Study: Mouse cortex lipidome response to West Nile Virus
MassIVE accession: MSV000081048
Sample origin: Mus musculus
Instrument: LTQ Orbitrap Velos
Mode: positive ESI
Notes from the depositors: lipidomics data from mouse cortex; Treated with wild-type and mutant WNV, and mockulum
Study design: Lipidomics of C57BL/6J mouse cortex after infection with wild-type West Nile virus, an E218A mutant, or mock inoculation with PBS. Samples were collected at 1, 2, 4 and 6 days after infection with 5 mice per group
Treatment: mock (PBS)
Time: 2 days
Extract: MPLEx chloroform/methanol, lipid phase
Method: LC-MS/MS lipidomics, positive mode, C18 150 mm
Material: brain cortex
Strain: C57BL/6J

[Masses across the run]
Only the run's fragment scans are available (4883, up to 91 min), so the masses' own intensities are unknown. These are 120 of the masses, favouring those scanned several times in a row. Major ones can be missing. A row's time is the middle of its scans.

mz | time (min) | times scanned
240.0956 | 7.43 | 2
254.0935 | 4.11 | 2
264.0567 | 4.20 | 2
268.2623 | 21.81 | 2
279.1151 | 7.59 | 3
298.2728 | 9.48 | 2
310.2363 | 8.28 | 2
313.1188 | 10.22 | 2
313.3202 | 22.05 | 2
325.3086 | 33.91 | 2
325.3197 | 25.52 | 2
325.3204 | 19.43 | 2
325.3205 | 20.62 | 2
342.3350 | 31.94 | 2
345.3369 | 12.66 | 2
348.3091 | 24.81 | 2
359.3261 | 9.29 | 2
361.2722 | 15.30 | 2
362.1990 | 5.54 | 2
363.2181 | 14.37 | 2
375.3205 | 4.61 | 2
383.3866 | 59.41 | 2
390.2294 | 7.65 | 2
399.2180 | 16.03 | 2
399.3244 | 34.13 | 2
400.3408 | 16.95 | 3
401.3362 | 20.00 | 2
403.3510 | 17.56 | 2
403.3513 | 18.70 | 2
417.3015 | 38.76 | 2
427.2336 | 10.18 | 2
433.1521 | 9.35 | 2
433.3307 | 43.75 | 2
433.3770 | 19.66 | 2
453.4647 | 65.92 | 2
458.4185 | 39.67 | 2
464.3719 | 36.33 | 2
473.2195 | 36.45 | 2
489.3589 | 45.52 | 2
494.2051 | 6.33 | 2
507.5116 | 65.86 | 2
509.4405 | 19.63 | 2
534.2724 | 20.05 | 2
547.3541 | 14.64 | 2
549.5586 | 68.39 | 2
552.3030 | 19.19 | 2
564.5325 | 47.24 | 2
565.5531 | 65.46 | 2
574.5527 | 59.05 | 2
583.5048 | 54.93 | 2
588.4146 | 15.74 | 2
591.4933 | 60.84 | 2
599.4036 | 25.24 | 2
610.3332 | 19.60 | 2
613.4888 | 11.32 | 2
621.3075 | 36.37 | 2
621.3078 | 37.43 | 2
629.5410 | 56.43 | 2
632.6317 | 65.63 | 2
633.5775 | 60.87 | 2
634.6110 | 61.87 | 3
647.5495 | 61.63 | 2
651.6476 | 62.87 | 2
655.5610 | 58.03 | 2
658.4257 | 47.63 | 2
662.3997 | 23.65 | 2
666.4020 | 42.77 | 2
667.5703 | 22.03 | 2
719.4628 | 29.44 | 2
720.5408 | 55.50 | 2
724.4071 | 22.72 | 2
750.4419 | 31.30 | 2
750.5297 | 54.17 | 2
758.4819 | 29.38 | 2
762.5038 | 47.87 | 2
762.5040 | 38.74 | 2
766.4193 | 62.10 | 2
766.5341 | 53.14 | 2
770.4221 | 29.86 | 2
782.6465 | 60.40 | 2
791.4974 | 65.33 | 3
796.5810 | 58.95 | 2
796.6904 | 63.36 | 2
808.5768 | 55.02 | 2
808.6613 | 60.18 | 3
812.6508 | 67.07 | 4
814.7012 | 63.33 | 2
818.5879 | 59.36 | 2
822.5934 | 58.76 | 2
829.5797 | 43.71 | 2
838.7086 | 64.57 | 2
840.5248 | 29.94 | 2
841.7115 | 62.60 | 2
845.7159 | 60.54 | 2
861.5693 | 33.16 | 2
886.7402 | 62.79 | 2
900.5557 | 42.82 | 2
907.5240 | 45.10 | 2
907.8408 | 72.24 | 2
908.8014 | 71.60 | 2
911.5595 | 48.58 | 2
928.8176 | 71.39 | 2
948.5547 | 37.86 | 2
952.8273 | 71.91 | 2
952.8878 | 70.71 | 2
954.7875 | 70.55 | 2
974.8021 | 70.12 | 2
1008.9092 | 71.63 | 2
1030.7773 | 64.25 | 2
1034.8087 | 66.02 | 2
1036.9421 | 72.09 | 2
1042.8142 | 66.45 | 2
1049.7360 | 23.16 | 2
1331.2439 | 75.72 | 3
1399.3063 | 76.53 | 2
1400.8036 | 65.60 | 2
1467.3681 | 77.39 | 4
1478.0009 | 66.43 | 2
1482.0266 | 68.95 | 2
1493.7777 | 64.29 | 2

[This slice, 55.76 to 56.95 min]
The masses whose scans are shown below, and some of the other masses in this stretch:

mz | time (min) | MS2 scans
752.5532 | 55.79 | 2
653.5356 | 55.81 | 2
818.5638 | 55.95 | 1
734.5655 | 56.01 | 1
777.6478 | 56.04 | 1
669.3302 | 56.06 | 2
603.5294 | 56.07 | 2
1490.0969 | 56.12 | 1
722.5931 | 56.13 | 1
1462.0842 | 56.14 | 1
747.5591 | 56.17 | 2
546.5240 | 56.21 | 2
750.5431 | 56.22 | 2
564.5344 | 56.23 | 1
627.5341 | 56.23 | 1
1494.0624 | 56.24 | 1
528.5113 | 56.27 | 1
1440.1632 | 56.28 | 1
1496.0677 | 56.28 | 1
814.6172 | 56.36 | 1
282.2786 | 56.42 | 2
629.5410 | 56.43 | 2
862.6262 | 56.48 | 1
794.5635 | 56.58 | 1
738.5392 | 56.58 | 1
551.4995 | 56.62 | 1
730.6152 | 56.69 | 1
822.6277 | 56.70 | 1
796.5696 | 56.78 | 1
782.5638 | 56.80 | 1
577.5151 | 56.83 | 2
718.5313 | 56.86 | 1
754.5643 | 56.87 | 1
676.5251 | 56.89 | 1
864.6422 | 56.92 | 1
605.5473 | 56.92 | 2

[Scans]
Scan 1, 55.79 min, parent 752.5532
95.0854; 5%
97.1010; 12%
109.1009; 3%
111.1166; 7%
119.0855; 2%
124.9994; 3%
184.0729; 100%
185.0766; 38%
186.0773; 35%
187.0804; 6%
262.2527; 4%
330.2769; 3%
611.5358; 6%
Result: Tentative composition C43H79NO7P+. Estimated probability 0.76.
Fragment ions: 95.0854: C7H11+ | 97.1010: C7H13+ | 111.1166: C8H15+ | 184.0729: C5H15NO4P+ | 611.5358: C41H71O3+ (C2H8NO4P lost)

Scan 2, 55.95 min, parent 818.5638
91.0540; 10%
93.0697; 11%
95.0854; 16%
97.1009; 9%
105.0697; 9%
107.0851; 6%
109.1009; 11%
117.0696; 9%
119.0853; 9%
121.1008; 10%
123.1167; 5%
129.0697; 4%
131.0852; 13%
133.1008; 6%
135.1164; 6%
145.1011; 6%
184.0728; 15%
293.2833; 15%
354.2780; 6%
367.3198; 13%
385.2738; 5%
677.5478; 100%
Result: The ion is C47H81NO8P+. Estimated probability 1.00. Class: Glycerophospholipids.
Fragment ions: 91.0540: C7H7+ | 93.0697: C7H9+ | 95.0854: C7H11+ | 97.1009: C7H13+ | 105.0697: C8H9+ | 107.0851: C8H11+ | 109.1009: C8H13+ | 117.0696: C9H9+ | 119.0853: C9H11+ | 121.1008: C9H13+ | 123.1167: C9H15+ | 129.0697: C10H9+ | 131.0852: C10H11+ | 133.1008: C10H13+ | 135.1164: C10H15+ | 145.1011: C11H13+ | 184.0728: C5H15NO4P+ | 293.2833: C20H37O+ | 354.2780: C24H36NO+ | 367.3198: C23H43O3+ | 385.2738: C25H37O3+

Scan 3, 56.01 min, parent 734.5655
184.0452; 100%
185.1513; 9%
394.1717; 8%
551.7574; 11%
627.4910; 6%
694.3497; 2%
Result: Tentative composition C40H81NO8P+.

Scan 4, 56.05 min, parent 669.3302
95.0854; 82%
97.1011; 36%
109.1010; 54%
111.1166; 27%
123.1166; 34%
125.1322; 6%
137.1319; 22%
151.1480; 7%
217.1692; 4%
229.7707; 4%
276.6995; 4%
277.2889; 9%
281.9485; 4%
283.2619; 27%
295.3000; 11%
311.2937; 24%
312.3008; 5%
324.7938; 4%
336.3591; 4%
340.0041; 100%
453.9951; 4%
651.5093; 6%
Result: Small ions: 151.1480 C11H19+, 137.1319 C10H17+, 125.1322 C9H17+, 123.1166 C9H15+, 111.1166 C8H15+, 109.1010 C8H13+, 97.1011 C7H13+, 95.0854 C7H11+.

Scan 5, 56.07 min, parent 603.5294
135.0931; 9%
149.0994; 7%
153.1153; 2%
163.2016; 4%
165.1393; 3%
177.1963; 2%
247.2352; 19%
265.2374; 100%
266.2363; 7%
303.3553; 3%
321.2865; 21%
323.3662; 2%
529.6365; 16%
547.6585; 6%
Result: The ion is C39H71O4+. A better scan would help confirm this. Some main peaks are unassigned, so the spectrum may be mixed.

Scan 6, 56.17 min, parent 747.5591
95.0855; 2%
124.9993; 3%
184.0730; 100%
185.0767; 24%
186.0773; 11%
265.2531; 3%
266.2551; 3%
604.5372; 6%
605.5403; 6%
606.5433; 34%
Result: Tentative composition C40H80N2O8P+. A better scan would help confirm this. Estimated probability 0.70.
Fragment ions: 184.0730: C5H15NO4P+ | 606.5433: C38H72NO4+ (C2H8NO4P lost)

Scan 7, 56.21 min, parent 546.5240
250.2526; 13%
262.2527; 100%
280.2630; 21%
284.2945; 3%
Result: A weak lead: Cer 36:2;O2, C36H69NO3, [M+H-H2O]+. Estimated probability 0.63.
Fragment ions: 250.2526: C17H32N+ | 262.2527: C18H32N+ | 280.2630: C18H34NO+

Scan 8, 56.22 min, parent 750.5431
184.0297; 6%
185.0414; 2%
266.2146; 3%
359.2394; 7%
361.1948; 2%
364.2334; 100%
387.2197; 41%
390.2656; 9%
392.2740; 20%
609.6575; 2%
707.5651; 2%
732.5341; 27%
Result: Tentative composition C43H77NO7P+. A better scan would help confirm this.

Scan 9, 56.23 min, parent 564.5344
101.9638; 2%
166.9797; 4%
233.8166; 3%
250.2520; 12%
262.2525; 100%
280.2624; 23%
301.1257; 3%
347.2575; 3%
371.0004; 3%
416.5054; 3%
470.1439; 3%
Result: A weak lead: Cer 36:2;O2, C36H69NO3, [M+H]+. Estimated probability 0.64.
Fragment ions: 250.2520: C17H32N+ | 262.2525: C18H32N+ | 280.2624: C18H34NO+

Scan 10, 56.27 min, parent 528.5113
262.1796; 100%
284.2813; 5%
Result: Tentative composition C36H66NO+. Another ion of the same compound would help confirm this. Some main peaks are unassigned, so the spectrum may be mixed.

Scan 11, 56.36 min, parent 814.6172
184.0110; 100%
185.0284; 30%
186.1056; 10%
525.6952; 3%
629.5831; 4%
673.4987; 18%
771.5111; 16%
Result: Tentative composition C46H87NO8P+. What was isolated is the M+2 isotope of that ion.

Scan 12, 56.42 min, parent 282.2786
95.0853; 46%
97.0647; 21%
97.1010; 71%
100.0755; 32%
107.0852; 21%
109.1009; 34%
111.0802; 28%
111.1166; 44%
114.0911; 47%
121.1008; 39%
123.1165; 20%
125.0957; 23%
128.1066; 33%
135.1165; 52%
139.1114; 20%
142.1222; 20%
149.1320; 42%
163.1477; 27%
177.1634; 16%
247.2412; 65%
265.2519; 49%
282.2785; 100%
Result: A weak lead: FA 18:1 amide, C18H35NO, [M+H]+. Estimated probability 0.53.
Fragment ions: 95.0853: C7H11+ (C11H25NO lost) | 97.0647: C6H9O+ (C12H27N lost) | 97.1010: C7H13+ (C11H23NO lost) | 100.0755: C5H10NO+ (C13H26 lost) | 107.0852: C8H11+ | 109.1009: C8H13+ (C10H23NO lost) | 111.0802: C7H11O+ (C11H25N lost) | 111.1166: C8H15+ (C10H21NO lost) | 114.0911: C6H12NO+ (C12H24 lost) | 121.1008: C9H13+ | 123.1165: C9H15+ (C9H21NO lost) | 125.0957: C8H13O+ (C10H23N lost) | 128.1066: C7H14NO+ (C11H22 lost) | 135.1165: C10H15+ | 139.1114: C9H15O+ (C9H21N lost) | 142.1222: C8H16NO+ (C10H20 lost) | 149.1320: C11H17+ | 247.2412: C18H31+ (H2O + NH3 lost) | 265.2519: C18H33O+ (NH3 lost) | 282.2785: C18H36NO+ precursor

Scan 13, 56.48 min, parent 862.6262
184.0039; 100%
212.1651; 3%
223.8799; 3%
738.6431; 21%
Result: Tentative composition C50H89NO8P+. A better scan would help confirm this.

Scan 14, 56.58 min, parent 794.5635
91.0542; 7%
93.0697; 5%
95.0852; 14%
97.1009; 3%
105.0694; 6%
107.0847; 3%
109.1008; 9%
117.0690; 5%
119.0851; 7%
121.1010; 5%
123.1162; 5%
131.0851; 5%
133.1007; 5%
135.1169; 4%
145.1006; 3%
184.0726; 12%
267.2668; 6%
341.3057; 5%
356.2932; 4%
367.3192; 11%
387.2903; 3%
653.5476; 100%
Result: The ion is C45H81NO8P+.

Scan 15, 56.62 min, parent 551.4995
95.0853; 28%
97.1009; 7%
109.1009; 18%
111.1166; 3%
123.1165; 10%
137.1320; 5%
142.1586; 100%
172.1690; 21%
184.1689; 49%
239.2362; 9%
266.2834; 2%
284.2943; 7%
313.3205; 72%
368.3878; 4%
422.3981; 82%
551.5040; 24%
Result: Tentative composition C35H67O4+. A better scan would help confirm this. Some main peaks are unassigned, so the spectrum may be mixed.

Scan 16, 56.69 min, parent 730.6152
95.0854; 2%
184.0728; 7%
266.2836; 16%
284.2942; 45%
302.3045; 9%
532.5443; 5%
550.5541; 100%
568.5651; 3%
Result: Likely the lipid HexCer 36:0;O2 (C42H83NO8, [M+H]+). Estimated probability 0.79.
Fragment ions: 266.2836: C18H36N+ | 284.2942: C18H38NO+ | 302.3045: C18H40NO2+ | 532.5443: C36H70NO+ (C6H14O7 lost) | 550.5541: C36H72NO2+ (C6H12O6 lost)

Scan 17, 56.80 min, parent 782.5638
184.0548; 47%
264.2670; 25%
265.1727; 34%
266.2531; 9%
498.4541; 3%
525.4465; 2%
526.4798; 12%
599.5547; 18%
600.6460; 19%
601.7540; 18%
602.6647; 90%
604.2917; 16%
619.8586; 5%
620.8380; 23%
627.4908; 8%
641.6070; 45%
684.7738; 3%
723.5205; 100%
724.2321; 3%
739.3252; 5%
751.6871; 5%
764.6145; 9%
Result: Tentative composition C42H82NNaO8P+.

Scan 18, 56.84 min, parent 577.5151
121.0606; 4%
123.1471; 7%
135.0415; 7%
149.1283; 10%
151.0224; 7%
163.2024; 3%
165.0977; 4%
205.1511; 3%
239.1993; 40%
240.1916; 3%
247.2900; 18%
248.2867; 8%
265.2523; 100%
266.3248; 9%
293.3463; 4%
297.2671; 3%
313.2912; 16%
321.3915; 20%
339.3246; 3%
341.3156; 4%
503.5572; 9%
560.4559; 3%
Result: Tentative composition C37H69O4+. Estimated probability 0.55.
Fragment ions: 239.1993: C15H27O2+ | 265.2523: C18H33O+

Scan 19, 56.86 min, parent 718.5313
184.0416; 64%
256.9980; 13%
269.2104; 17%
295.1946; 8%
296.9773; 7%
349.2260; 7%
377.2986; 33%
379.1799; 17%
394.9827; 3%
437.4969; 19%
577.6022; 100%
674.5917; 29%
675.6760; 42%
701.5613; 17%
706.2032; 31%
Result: Tentative composition C39H77NO8P+. A better scan would help confirm this.

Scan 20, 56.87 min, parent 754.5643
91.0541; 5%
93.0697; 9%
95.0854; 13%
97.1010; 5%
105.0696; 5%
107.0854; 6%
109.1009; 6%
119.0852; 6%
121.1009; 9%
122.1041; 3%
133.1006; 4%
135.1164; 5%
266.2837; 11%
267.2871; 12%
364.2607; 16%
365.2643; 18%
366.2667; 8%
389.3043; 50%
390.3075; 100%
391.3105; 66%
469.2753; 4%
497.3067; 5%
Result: Small ions: 121.1009 C9H13+, 119.0852 C9H11+, 109.1009 C8H13+, 107.0854 C8H11+, 105.0696 C8H9+, 95.0854 C7H11+, 93.0697 C7H9+.

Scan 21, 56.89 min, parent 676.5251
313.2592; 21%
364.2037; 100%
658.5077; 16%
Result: A weak lead: PE O-32:1, C37H74NO7P, [M+H]+. A better scan would help confirm this. Estimated probability 0.67.

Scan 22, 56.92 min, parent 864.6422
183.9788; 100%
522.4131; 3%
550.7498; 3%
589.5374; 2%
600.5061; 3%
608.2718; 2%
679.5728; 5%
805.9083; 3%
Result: Likely formula C50H90NO8P ([M+H]+, ion C50H91NO8P+). A better scan would help confirm this. Estimated probability 0.71.

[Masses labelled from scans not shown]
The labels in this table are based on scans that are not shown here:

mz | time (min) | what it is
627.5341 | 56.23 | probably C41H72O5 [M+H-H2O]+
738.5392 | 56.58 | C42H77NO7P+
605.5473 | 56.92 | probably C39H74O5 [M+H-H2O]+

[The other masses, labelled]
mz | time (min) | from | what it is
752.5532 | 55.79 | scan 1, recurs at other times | tentatively C43H79NO7P+ (perhaps background, or a peak's tail)
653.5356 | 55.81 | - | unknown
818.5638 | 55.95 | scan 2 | C47H81NO8P+
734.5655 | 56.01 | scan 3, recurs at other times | tentatively C40H81NO8P+ (perhaps background, or a peak's tail)
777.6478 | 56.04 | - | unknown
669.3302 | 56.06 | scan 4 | unknown
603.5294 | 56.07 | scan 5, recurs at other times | probably C39H71O4+ (the spectrum may be mixed) (perhaps background, or a peak's tail)
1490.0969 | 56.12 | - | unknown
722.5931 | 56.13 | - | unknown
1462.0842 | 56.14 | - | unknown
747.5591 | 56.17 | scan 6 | tentatively C40H80N2O8P+
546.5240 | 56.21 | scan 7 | tentatively Cer 36:2;O2, C36H69NO3 [M+H-H2O]+
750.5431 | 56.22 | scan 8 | tentatively C43H77NO7P+
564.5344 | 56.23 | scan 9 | tentatively Cer 36:2;O2, C36H69NO3 [M+H]+
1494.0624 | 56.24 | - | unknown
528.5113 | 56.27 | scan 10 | tentatively C36H66NO+ (the spectrum may be mixed)
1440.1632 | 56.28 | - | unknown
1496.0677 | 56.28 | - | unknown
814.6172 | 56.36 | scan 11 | perhaps an isotope peak of C46H87NO8P+
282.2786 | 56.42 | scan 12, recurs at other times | tentatively FA 18:1 amide, C18H35NO [M+H]+, usually a lab contaminant (perhaps background, or a peak's tail)
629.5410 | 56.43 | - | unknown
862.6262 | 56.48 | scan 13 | tentatively C50H89NO8P+
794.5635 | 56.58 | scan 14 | probably C45H81NO8P+
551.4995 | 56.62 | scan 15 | tentatively C35H67O4+ (the spectrum may be mixed)
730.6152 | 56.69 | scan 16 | likely HexCer 36:0;O2, C42H83NO8 [M+H]+
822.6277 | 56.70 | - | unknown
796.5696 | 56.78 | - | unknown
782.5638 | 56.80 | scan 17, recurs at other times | tentatively C42H82NNaO8P+ (perhaps background, or a peak's tail)
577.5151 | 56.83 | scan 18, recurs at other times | tentatively C37H69O4+ (perhaps background, or a peak's tail)
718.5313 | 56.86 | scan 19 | tentatively C39H77NO8P+
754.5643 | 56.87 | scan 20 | unknown
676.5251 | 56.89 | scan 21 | tentatively PE O-32:1, C37H74NO7P [M+H]+
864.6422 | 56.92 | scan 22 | probably C50H90NO8P [M+H]+